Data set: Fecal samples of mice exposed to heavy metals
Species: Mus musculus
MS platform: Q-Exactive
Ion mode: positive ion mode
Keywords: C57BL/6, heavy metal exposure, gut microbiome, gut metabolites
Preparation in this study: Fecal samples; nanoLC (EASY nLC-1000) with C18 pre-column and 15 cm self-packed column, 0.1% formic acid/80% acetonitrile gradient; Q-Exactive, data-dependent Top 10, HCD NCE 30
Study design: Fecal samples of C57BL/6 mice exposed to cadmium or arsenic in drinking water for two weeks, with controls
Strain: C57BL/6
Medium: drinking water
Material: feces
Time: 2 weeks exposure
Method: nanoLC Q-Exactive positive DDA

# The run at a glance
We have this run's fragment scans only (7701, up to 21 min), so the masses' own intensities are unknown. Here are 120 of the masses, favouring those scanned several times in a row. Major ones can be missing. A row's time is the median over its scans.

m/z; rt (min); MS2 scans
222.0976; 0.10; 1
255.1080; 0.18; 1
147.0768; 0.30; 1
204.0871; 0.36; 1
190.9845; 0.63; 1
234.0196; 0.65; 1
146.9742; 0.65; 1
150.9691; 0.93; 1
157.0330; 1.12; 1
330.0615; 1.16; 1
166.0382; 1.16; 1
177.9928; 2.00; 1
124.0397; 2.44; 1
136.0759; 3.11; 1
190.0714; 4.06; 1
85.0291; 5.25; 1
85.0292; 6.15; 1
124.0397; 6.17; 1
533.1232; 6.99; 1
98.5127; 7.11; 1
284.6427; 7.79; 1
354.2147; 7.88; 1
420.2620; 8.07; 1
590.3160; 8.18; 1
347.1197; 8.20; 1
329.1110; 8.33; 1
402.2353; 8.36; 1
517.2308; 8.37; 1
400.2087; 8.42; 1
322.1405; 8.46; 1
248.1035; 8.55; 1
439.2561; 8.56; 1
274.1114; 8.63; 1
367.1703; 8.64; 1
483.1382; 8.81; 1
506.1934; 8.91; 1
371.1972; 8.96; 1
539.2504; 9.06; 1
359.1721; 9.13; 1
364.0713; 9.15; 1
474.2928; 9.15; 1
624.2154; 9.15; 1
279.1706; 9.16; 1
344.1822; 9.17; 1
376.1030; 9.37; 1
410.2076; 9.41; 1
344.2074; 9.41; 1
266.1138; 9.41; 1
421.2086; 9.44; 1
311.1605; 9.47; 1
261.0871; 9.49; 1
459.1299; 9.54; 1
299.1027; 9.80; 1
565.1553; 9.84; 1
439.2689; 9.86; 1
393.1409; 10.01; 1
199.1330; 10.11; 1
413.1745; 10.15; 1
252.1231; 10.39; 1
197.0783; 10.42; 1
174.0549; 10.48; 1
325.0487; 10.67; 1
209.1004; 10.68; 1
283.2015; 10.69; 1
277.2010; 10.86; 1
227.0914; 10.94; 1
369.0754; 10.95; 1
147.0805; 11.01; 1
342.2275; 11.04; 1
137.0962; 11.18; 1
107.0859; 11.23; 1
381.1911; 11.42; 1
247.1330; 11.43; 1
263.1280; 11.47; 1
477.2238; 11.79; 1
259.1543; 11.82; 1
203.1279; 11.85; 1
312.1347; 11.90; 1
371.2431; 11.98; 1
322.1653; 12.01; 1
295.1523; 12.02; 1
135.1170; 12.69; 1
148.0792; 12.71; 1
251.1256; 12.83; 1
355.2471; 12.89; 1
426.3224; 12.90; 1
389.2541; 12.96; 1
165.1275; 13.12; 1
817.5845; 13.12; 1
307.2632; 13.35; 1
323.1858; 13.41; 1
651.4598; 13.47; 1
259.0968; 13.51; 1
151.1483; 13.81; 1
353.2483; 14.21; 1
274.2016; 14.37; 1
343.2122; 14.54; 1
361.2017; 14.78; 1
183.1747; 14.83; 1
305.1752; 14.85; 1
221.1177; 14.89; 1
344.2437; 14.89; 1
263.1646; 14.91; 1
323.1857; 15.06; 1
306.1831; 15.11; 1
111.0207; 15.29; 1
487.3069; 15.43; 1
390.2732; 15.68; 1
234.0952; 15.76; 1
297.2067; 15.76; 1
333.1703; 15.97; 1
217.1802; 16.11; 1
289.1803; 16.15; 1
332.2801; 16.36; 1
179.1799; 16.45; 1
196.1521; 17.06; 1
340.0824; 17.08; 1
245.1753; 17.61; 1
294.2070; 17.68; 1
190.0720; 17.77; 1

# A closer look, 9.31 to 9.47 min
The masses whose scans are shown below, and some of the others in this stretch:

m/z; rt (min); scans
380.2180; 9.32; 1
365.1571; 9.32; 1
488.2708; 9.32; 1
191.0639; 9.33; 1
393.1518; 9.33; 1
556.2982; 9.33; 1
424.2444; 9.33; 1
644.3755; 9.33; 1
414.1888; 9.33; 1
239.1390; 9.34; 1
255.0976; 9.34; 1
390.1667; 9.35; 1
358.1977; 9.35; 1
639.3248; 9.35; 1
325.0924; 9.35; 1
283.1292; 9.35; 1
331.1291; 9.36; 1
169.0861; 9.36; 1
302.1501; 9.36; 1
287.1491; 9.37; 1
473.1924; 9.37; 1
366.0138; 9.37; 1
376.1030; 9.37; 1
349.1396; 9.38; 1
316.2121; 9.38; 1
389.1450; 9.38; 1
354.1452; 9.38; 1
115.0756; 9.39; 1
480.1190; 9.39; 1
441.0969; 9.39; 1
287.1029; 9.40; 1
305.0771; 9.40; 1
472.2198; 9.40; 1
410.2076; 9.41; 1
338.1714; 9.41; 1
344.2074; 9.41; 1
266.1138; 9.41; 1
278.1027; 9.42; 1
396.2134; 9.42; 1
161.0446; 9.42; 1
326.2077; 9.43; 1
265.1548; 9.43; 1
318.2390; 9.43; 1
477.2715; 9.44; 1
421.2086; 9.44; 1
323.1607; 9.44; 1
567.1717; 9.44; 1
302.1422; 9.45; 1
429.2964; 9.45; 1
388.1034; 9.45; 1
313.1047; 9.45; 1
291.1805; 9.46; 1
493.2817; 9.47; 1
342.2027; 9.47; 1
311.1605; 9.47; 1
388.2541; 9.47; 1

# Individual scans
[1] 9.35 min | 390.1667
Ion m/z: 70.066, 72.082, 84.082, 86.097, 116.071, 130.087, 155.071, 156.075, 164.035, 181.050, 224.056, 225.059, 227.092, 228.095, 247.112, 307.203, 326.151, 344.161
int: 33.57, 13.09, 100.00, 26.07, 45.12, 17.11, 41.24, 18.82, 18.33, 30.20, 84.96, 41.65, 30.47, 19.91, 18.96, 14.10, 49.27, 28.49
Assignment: Ion formula C19H24N3O6+; adduct and structure open. Estimated probability 0.94.
Peak formulas, by exact mass: m/z 344.161 C18H22N3O4+ (CH2O2 lost) | m/z 326.151 C18H20N3O3+ (CH2O2 + H2O lost) | m/z 228.095 C18H12+• | m/z 227.092 C11H15O5+ | m/z 224.056 C10H10NO5+ | m/z 181.050 C9H9O4+ | m/z 164.035 C8H6NO3+ | m/z 155.071 C8H11O3+ | m/z 130.087 C6H12NO2+ | m/z 116.071 C5H10NO2+ | m/z 86.097 C5H12N+ | m/z 84.082 C5H10N+ | m/z 72.082 C4H10N+ | m/z 70.066 C4H8N+

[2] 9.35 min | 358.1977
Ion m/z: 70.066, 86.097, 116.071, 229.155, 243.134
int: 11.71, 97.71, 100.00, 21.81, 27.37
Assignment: Likely formula C16H27N3O6 ([M+H]+, ion C16H28N3O6+). Estimated probability 0.95. Class: Carboxylic acids and derivatives.
Structure candidates for C16H27N3O6 [M+H]+, most likely first: CCC(C)C(NC(=O)C(CO)NC(C)=O)C(=O)N1CCCC1C(=O)O (in silico), p=0.12 | other, p=0.88
Peak formulas, by exact mass: m/z 243.134 C11H19N2O4+ | m/z 229.155 C11H21N2O3+ | m/z 116.071 C5H10NO2+ | m/z 86.097 C5H12N+ | m/z 70.066 C4H8N+

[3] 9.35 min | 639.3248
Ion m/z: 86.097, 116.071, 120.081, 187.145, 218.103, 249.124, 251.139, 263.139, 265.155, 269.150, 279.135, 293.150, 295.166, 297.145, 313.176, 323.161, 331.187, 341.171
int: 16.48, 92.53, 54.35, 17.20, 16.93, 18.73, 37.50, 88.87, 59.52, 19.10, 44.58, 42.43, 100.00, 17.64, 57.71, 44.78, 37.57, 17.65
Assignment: Likely formula C30H46N4O11 ([M+H]+, ion C30H47N4O11+). Estimated probability 0.96. Class: Carboxylic acids and derivatives.
Structure candidates for C30H46N4O11 [M+H]+, most likely first: CC(C)CC(NC(=O)C(NCC(=O)C(O)C(O)C(O)CO)C(C)O)C(=O)NC(Cc1ccccc1)C(=O)N1CCCC1C(=O)O (in silico), p=0.18 | other, p=0.82
Peak formulas, by exact mass: m/z 341.171 C16H25N2O6+ | m/z 331.187 C15H27N2O6+ | m/z 323.161 C16H23N2O5+ | m/z 313.176 C15H25N2O5+ | m/z 297.145 C14H21N2O5+ | m/z 295.166 C15H23N2O4+ | m/z 293.150 C15H21N2O4+ | m/z 279.135 C14H19N2O4+ | m/z 269.150 C13H21N2O4+ | m/z 265.155 C14H21N2O3+ | m/z 263.139 C14H19N2O3+ | m/z 251.139 C13H19N2O3+ | m/z 249.124 C13H17N2O3+ | m/z 218.103 C9H16NO5+ | m/z 187.145 C9H19N2O2+ | m/z 120.081 C8H10N+ | m/z 116.071 C5H10NO2+ | m/z 86.097 C5H12N+

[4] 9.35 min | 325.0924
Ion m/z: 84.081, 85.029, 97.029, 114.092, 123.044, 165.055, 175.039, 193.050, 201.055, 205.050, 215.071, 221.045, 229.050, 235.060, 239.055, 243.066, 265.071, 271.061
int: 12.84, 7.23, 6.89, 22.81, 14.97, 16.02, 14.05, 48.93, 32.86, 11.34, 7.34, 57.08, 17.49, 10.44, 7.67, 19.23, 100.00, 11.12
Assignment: Level 4: C15H16O8 | [M+H]+.
Peak formulas, by exact mass: m/z 271.061 C15H11O5+ (3 H2O lost) | m/z 265.071 C13H13O6+ (C2H4O2 lost) | m/z 243.066 C14H11O4+ | m/z 239.055 C11H11O6+ (C4H6O2 lost) | m/z 235.060 C12H11O5+ (C3H6O3 lost) | m/z 229.050 C13H9O4+ | m/z 221.045 C11H9O5+ | m/z 215.071 C13H11O3+ | m/z 205.050 C11H9O4+ | m/z 201.055 C12H9O3+ | m/z 193.050 C10H9O4+ | m/z 175.039 C10H7O3+ | m/z 165.055 C9H9O3+ | m/z 123.044 C7H7O2+ | m/z 97.029 C5H5O2+ | m/z 85.029 C4H5O2+

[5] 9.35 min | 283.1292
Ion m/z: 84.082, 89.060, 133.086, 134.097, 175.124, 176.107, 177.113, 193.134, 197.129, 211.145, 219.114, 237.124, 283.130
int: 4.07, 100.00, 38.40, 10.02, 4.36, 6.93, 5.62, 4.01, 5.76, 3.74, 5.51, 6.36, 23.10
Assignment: Likely formula C13H18N2O5 ([M+H]+, ion C13H19N2O5+). Estimated probability 0.75.
Peak formulas, by exact mass: m/z 283.130 precursor | m/z 237.124 C12H17N2O3+ (CH2O2 lost) | m/z 219.114 C12H15N2O2+ (CH2O2 + H2O lost) | m/z 197.129 C10H17N2O2+ (C3H2O3 lost) | m/z 193.134 C11H17N2O+ (C2H2O4 lost) | m/z 176.107 C11H14NO+ | m/z 175.124 C11H15N2+ | m/z 134.097 C9H12N+ | m/z 133.086 C6H13O3+ | m/z 89.060 C4H9O2+ | m/z 84.082 C5H10N+

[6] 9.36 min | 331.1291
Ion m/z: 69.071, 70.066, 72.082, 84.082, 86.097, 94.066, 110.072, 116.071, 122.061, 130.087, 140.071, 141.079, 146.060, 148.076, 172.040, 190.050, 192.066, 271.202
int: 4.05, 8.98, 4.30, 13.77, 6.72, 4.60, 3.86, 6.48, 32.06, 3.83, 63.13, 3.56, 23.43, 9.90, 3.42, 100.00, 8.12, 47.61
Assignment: Tentative composition C17H19N2O5+. Estimated probability 0.50.
Peak formulas, by exact mass: m/z 192.066 C10H10NO3+ | m/z 190.050 C10H8NO3+ | m/z 148.076 C9H10NO+ | m/z 146.060 C9H8NO+ | m/z 140.071 C7H10NO2+ | m/z 122.061 C7H8NO+ | m/z 116.071 C5H10NO2+ | m/z 94.066 C6H8N+ | m/z 86.097 C5H12N+ | m/z 84.082 C5H10N+ | m/z 72.082 C4H10N+ | m/z 70.066 C4H8N+ | m/z 69.071 C5H9+

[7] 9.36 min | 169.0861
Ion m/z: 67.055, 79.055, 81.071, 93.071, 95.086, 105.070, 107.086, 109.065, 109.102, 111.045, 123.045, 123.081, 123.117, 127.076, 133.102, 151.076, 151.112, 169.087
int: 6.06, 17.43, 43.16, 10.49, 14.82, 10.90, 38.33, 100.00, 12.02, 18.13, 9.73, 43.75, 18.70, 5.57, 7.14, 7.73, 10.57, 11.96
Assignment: Ion formula C9H13O3+; adduct and structure open. May be an in-source fragment. Estimated probability 0.99.
Peak formulas, by exact mass: m/z 169.087 precursor | m/z 151.076 C9H11O2+ (H2O lost) | m/z 127.076 C7H11O2+ (C2H2O lost) | m/z 123.081 C8H11O+ (CH2O2 lost) | m/z 123.045 C7H7O2+ (C2H6O lost) | m/z 111.045 C6H7O2+ (C3H6O lost) | m/z 109.065 C7H9O+ (C2H4O2 lost) | m/z 107.086 C8H11+ (CH2O3 lost) | m/z 105.070 C8H9+ (CH2O2 + H2O lost) | m/z 95.086 C7H11+ (C2H2O3 lost) | m/z 93.071 C7H9+ (C2H4O3 lost) | m/z 81.071 C6H9+ (C3H4O3 lost) | m/z 79.055 C6H7+ (C3H6O3 lost) | m/z 67.055 C5H7+

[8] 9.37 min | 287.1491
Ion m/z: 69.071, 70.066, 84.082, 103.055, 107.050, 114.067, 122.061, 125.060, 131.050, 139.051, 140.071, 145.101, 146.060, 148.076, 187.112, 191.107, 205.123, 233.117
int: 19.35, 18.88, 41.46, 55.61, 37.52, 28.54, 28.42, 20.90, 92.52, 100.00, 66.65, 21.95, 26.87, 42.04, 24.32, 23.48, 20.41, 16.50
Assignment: Losses from the precursor: 3 H2O to 233.117. Low-mass fragments fit 139.051 C6H7N2O2+, 114.067 C4H8N3O+, 107.050 C7H7O+, 84.082 C5H10N+, 70.066 C4H8N+, 69.071 C5H9+. No confident formula. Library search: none.

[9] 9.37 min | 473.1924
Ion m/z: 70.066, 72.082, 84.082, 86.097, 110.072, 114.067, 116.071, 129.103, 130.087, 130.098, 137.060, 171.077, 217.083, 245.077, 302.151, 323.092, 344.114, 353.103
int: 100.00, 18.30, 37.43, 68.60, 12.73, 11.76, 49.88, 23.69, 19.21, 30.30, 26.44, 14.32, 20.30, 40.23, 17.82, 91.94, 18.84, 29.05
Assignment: Low-mass fragments fit 171.077 C7H11N2O3+, 130.098 C5H12N3O+, 116.071 C5H10NO2+, 86.097 C5H12N+, 84.082 C5H10N+, 72.082 C4H10N+, 70.066 C4H8N+. No confident formula. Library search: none.

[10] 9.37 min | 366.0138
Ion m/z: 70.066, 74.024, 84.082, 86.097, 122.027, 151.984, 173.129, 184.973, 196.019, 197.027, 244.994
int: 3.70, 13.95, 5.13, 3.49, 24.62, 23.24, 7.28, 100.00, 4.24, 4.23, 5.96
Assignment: Ranked ion formulas (unconfirmed): C15H13ClN3O2S2+, score 0.80. Under C15H13ClN3O2S2+: assigned ions: 244.994 C12H6ClN2S+, 184.973 C7H5O2S2+, 151.984 C3H6NO2S2+, 122.027 C3H8NO2S+, 74.024 C2H4NO2+. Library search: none.

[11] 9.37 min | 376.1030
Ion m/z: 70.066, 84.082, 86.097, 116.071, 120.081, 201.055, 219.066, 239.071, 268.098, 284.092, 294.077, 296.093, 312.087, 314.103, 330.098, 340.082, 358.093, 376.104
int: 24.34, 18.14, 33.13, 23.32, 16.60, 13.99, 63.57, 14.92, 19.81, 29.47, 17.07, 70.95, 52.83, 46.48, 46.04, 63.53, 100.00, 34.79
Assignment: Ion formula C18H18NO8+; adduct and structure open. Estimated probability 0.99.
Peak formulas, by exact mass: m/z 376.104 precursor | m/z 358.093 C18H16NO7+ (H2O lost) | m/z 340.082 C18H14NO6+ (2 H2O lost) | m/z 330.098 C17H16NO6+ (CH2O2 lost) | m/z 314.103 C17H16NO5+ (CH2O3 lost) | m/z 312.087 C17H14NO5+ (CH2O2 + H2O lost) | m/z 296.093 C17H14NO4+ (CH4O4 lost) | m/z 294.077 C17H12NO4+ | m/z 284.092 C16H14NO4+ (C2H4O4 lost) | m/z 268.098 C16H14NO3+ | m/z 239.071 C15H11O3+ | m/z 219.066 C12H11O4+ | m/z 201.055 C12H9O3+ | m/z 120.081 C8H10N+ | m/z 116.071 C5H10NO2+ | m/z 84.082 C5H10N+ | m/z 70.066 C4H8N+

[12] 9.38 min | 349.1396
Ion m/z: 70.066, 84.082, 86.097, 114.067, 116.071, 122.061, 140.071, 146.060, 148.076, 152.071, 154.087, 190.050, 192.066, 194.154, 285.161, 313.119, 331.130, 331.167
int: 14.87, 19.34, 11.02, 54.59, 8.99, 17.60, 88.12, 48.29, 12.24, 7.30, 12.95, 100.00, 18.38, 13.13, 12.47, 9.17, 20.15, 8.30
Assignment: Likely formula C17H20N2O6 ([M+H]+, ion C17H21N2O6+). Estimated probability 0.81.
Peak formulas, by exact mass: m/z 331.130 C17H19N2O5+ (H2O lost) | m/z 313.119 C17H17N2O4+ (2 H2O lost) | m/z 192.066 C10H10NO3+ | m/z 190.050 C10H8NO3+ | m/z 154.087 C8H12NO2+ | m/z 152.071 C8H10NO2+ | m/z 148.076 C9H10NO+ | m/z 146.060 C9H8NO+ | m/z 140.071 C7H10NO2+ | m/z 122.061 C7H8NO+ | m/z 86.097 C5H12N+ | m/z 84.082 C5H10N+ | m/z 70.066 C4H8N+

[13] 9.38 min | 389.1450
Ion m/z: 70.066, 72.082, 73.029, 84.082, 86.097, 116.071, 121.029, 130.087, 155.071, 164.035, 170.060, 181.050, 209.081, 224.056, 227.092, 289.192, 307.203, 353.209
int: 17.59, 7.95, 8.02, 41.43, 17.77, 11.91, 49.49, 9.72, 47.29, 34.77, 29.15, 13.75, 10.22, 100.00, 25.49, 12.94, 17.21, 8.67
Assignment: Losses from the precursor: C6H10O5 to 227.092, C6H12O6 to 209.081. Low-mass fragments fit 116.071 C5H10NO2+, 86.097 C5H12N+, 84.082 C5H10N+, 73.029 C3H5O2+, 72.082 C4H10N+, 70.066 C4H8N+. No confident formula. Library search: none.

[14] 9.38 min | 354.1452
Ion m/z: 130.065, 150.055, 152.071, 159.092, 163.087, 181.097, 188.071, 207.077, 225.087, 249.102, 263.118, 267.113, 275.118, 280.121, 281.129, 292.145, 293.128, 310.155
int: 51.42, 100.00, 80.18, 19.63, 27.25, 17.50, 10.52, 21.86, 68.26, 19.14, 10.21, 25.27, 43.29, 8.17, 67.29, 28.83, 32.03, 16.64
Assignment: Tentatively Cc1ncc(CO)c(C2NC(C(=O)O)Cc3c2[nH]c2ccccc32)c1O or a related isomer (C19H19N3O4, [M+H]+). Estimated probability 0.50.
Structure candidates for C19H19N3O4 [M+H]+, most likely first: Cc1ncc(CO)c(C2NC(C(=O)O)Cc3c2[nH]c2ccccc32)c1O, p=0.40 | Cc1ncc(CO)c(C=NC(Cc2c[nH]c3ccccc23)C(=O)O)c1O, p=0.05 | O=C(O)C1=CC(=CC=NC(Cc2c[nH]c3ccccc23)C(=O)O)CCN1, p=0.04 | other, p=0.51
Peak formulas, by exact mass: m/z 310.155 C18H20N3O2+ (CO2 lost) | m/z 293.128 C18H17N2O2+ (CH3NO2 lost) | m/z 292.145 C18H18N3O+ (CH2O3 lost) | m/z 281.129 C17H17N2O2+ (C2H3NO2 lost) | m/z 275.118 C18H15N2O+ (CH5NO3 lost) | m/z 267.113 C16H15N2O2+ (C3H5NO2 lost) | m/z 263.118 C17H15N2O+ (C2H5NO3 lost) | m/z 249.102 C16H13N2O+ | m/z 225.087 C10H13N2O4+ | m/z 207.077 C10H11N2O3+ | m/z 188.071 C11H10NO2+ | m/z 181.097 C9H13N2O2+ | m/z 163.087 C9H11N2O+ | m/z 159.092 C10H11N2+ | m/z 152.071 C8H10NO2+ | m/z 150.055 C8H8NO2+ | m/z 130.065 C9H8N+

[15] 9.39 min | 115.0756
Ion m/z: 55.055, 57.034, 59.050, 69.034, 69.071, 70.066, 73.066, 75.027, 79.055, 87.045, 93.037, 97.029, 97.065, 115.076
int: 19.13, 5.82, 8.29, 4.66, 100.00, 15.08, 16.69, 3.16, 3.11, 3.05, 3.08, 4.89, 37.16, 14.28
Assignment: Losses from the precursor: H2O to 97.065, C2H2O to 73.066, CH2O2 to 69.071, C2H4O2 to 55.055. Low-mass fragments fit 97.065 C6H9O+, 73.066 C4H9O+, 70.066 C4H8N+, 69.071 C5H9+, 59.050 C3H7O+, 57.034 C3H5O+, 55.055 C4H7+. No confident formula. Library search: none.

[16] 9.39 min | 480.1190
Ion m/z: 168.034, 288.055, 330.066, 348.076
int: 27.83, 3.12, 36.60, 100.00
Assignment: Tentative composition C19H22N5O8S+. Estimated probability 0.51.

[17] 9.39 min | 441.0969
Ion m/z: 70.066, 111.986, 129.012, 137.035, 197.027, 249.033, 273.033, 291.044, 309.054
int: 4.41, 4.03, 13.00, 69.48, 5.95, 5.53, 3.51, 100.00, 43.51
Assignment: Losses from the precursor: C5H8O4 to 309.054. Ranked ion formulas (unconfirmed): C18H21N2O9S+, score 0.54. If right, neutral C18H20N2O9S, [M+H]+. Under C18H21N2O9S+: assigned ions: 309.054 C13H13N2O5S+, 291.044 C13H11N2O4S+, 249.033 C11H9N2O3S+, 197.027 C9H9O3S+, 137.035 C6H5N2O2+, 129.012 C4H5N2OS+, 111.986 C4H2NOS+, 70.066 C4H8N+. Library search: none.

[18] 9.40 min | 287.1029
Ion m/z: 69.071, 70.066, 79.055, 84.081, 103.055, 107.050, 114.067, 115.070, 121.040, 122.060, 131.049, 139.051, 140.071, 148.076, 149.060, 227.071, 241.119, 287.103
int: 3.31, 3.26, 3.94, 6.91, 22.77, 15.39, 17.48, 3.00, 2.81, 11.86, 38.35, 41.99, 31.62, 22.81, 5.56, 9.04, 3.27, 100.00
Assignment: Formula only (level 4): C15H14N2O4, [M+H]+.
Peak formulas, by exact mass: m/z 287.103 precursor | m/z 227.071 C14H11O3+ (CH4N2O lost) | m/z 149.060 C9H9O2+ | m/z 148.076 C9H10NO+ | m/z 140.071 C7H10NO2+ | m/z 139.051 C6H7N2O2+ | m/z 131.049 C9H7O+ | m/z 122.060 C7H8NO+ | m/z 121.040 C6H5N2O+ | m/z 107.050 C7H7O+ | m/z 103.055 C8H7+ | m/z 84.081 C5H10N+ | m/z 79.055 C6H7+ | m/z 70.066 C4H8N+ | m/z 69.071 C5H9+

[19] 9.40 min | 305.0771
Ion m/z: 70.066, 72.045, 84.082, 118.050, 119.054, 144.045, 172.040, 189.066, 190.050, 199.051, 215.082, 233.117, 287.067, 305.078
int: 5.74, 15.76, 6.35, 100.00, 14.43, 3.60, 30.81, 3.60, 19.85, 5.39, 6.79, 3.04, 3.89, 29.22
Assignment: Ion C14H13N2O6+; neutral C14H12N2O6, RDBE 10; structure open.
Peak formulas, by exact mass: m/z 305.078 precursor | m/z 215.082 C12H11N2O2+ (C2H2O4 lost) | m/z 199.051 C11H7N2O2+ | m/z 190.050 C10H8NO3+ | m/z 172.040 C10H6NO2+ | m/z 118.050 C4H8NO3+ | m/z 72.045 C3H6NO+ | m/z 70.066 C4H8N+

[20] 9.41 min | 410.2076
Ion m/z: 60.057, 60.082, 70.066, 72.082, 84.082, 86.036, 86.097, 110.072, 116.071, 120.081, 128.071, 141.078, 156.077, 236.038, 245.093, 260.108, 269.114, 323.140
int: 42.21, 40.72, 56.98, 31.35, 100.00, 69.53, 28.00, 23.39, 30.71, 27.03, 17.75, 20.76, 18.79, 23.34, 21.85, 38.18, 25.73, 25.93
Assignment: Low-mass fragments fit 156.077 C6H10N3O2+, 141.078 C5H9N4O+, 120.081 C8H10N+, 116.071 C5H10NO2+, 86.097 C5H12N+, 84.082 C5H10N+, 72.082 C4H10N+, 70.066 C4H8N+, 60.082 C3H10N+. Ranked ion formulas (unconfirmed): C23H28N3O4+, score 0.48. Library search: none.

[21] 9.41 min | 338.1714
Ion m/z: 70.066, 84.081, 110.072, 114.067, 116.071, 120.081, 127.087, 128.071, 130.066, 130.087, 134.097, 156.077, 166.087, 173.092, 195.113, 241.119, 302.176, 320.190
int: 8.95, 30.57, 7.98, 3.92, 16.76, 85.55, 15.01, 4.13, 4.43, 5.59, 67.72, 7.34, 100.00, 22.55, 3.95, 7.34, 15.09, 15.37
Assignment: Likely formula C16H23N3O5 ([M+H]+, ion C16H24N3O5+). Estimated probability 0.87.
Peak formulas, by exact mass: m/z 241.119 C11H17N2O4+ (C5H7NO lost) | m/z 173.092 C7H13N2O3+ | m/z 166.087 C9H12NO2+ | m/z 156.077 C6H10N3O2+ | m/z 134.097 C9H12N+ | m/z 130.087 C6H12NO2+ | m/z 130.066 C9H8N+ | m/z 128.071 C6H10NO2+ | m/z 127.087 C6H11N2O+ | m/z 120.081 C8H10N+ | m/z 116.071 C5H10NO2+ | m/z 110.072 C5H8N3+ | m/z 84.081 C5H10N+ | m/z 70.066 C4H8N+

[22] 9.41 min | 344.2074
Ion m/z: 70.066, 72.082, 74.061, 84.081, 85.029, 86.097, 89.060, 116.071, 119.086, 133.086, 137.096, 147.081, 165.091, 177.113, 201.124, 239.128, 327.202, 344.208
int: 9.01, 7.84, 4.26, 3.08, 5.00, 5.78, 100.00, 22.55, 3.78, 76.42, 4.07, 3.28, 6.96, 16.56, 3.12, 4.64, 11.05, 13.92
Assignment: Likely formula C17H29NO6 ([M+H]+, ion C17H30NO6+). Estimated probability 0.75.
Peak formulas, by exact mass: m/z 344.208 precursor | m/z 239.128 C13H19O4+ | m/z 177.113 C8H17O4+ | m/z 165.091 C10H13O2+ | m/z 137.096 C9H13O+ | m/z 133.086 C6H13O3+ | m/z 116.071 C5H10NO2+ | m/z 89.060 C4H9O2+ | m/z 86.097 C5H12N+ | m/z 85.029 C4H5O2+ | m/z 74.061 C3H8NO+ | m/z 72.082 C4H10N+ | m/z 70.066 C4H8N+

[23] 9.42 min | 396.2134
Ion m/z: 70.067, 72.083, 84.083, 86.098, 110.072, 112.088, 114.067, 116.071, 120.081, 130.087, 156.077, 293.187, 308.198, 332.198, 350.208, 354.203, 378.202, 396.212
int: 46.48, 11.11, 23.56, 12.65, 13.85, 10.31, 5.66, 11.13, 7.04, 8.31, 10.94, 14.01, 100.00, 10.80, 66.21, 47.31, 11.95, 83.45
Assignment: Losses from the precursor: C2H2O to 354.203, CH2O2 to 350.208, CH2O2 + H2O to 332.198. Ranked ion formulas (unconfirmed): C19H30N3O6+, score 0.68. If right, neutral C19H29N3O6, [M+H]+. Under C19H30N3O6+: assigned ions: 354.203 C17H28N3O5+, 350.208 C18H28N3O4+, 332.198 C18H26N3O3+, 308.198 C16H26N3O3+, 293.187 C16H25N2O3+, 156.077 C6H10N3O2+, 130.087 C6H12NO2+, 120.081 C8H10N+, 116.071 C5H10NO2+, 114.067 C4H8N3O+, 112.088 C5H10N3+, 110.072 C5H8N3+. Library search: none.

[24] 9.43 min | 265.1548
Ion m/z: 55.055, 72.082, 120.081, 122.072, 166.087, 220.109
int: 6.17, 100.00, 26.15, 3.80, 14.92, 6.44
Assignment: Likely Valylphenylalanine, CC(C)C(N)C(=O)NC(Cc1ccccc1)C(=O)O or a close isomer (C14H20N2O3, [M+H]+). Estimated probability 0.76. Class: Carboxylic acids and derivatives.
Peak formulas, by exact mass: m/z 166.087 C9H12NO2+ (C5H9NO lost) | m/z 120.081 C8H10N+ | m/z 72.082 C4H10N+ | m/z 55.055 C4H7+

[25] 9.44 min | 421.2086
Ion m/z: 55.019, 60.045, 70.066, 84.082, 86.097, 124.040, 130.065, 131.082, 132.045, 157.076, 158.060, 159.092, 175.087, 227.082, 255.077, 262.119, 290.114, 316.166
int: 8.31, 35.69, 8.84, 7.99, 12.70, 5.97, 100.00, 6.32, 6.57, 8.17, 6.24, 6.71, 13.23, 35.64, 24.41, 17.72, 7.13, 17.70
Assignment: Tentative composition C20H29N4O6+. Another ion of the same compound would help confirm this. Estimated probability 0.72.
Peak formulas, by exact mass: m/z 316.166 C17H22N3O3+ | m/z 290.114 C14H16N3O4+ | m/z 262.119 C13H16N3O3+ | m/z 227.082 C13H11N2O2+ | m/z 175.087 C10H11N2O+ | m/z 159.092 C10H11N2+ | m/z 158.060 C10H8NO+ | m/z 157.076 C10H9N2+ | m/z 132.045 C8H6NO+ | m/z 131.082 C5H11N2O2+ | m/z 130.065 C9H8N+ | m/z 124.040 C6H6NO2+ | m/z 86.097 C5H12N+ | m/z 84.082 C5H10N+ | m/z 70.066 C4H8N+ | m/z 60.045 C2H6NO+ | m/z 55.019 C3H3O+

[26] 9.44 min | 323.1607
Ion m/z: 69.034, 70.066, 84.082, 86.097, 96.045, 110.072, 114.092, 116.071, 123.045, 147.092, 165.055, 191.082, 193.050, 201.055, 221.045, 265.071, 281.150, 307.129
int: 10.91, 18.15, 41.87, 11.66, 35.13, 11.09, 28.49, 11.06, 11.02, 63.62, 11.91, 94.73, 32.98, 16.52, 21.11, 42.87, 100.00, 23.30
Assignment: Tentative composition C16H23N2O5+. Estimated probability 0.61.
Peak formulas, by exact mass: m/z 307.129 C15H19N2O5+ (CH4 lost) | m/z 281.150 C14H21N2O4+ (C2H2O lost) | m/z 221.045 C11H9O5+ | m/z 193.050 C10H9O4+ | m/z 191.082 C10H11N2O2+ | m/z 165.055 C9H9O3+ | m/z 147.092 C9H11N2+ | m/z 123.045 C7H7O2+ | m/z 116.071 C5H10NO2+ | m/z 114.092 C6H12NO+ | m/z 96.045 C5H6NO+ | m/z 86.097 C5H12N+ | m/z 84.082 C5H10N+ | m/z 70.066 C4H8N+ | m/z 69.034 C4H5O+

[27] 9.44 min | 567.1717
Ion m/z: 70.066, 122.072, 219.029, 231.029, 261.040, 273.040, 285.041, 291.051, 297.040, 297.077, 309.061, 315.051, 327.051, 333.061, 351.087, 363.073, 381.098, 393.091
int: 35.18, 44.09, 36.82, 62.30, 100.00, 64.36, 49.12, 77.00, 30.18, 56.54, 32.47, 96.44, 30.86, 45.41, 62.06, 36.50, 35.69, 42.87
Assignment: Low-mass fragments fit 122.072 C6H8N3+, 70.066 C4H8N+. No confident formula. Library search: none.

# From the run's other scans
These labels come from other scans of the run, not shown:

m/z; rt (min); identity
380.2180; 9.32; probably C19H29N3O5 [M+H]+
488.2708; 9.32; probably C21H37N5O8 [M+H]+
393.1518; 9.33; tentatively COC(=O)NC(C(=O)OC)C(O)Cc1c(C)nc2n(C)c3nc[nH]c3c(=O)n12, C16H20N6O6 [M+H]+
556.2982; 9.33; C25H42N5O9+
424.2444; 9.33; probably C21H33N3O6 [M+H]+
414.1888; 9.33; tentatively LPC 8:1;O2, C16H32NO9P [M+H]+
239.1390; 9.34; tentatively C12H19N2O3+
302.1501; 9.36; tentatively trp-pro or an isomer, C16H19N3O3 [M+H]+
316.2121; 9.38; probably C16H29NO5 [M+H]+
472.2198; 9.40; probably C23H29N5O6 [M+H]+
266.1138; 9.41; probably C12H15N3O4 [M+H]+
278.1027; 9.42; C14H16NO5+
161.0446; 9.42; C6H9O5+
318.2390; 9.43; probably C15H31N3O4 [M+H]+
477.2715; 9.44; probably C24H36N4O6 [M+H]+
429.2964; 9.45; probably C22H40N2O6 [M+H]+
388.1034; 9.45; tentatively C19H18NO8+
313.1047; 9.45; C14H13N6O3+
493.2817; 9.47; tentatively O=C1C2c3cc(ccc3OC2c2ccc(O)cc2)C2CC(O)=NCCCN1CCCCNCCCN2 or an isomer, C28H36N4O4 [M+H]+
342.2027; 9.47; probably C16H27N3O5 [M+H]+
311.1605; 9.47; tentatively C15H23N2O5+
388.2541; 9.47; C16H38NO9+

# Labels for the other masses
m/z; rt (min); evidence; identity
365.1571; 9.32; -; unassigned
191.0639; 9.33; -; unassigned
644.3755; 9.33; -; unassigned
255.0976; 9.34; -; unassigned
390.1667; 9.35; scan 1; C19H24N3O6+
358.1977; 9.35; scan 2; probably C16H27N3O6 [M+H]+
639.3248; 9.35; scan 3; probably C30H46N4O11 [M+H]+
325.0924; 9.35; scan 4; probably C15H16O8 [M+H]+
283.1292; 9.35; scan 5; probably C13H18N2O5 [M+H]+
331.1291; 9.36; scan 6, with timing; probably [M+H-H2O]+ of the molecule that gives 349.1396 (C17H20N2O6)
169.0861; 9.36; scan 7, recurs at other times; C9H13O3+ (perhaps background, or a peak's tail)
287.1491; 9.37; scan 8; unassigned
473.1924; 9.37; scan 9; unassigned
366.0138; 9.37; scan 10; unassigned
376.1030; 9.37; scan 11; C18H18NO8+
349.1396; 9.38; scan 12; probably C17H20N2O6 [M+H]+
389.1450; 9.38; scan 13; unassigned
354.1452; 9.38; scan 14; tentatively Cc1ncc(CO)c(C2NC(C(=O)O)Cc3c2[nH]c2ccccc32)c1O or an isomer, C19H19N3O4 [M+H]+
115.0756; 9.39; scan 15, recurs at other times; unassigned (perhaps background, or a peak's tail)
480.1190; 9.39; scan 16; tentatively C19H22N5O8S+
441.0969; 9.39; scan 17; unassigned
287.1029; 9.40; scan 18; probably C15H14N2O4 [M+H]+
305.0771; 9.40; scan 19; C14H13N2O6+
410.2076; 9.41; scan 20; unassigned
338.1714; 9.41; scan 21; probably C16H23N3O5 [M+H]+
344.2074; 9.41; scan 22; probably C17H29NO6 [M+H]+
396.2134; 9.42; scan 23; unassigned
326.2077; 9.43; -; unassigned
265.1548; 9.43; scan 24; likely Valylphenylalanine or an isomer, C14H20N2O3 [M+H]+
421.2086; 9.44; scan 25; tentatively C20H29N4O6+
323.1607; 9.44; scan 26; tentatively C16H23N2O5+
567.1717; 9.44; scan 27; unassigned
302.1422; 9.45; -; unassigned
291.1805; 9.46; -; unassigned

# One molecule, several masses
- At 9.38 min, 2 masses probably come from one molecule, C17H20N2O6: 349.1396 [M+H]+ and 331.1291 [M+H-H2O]+.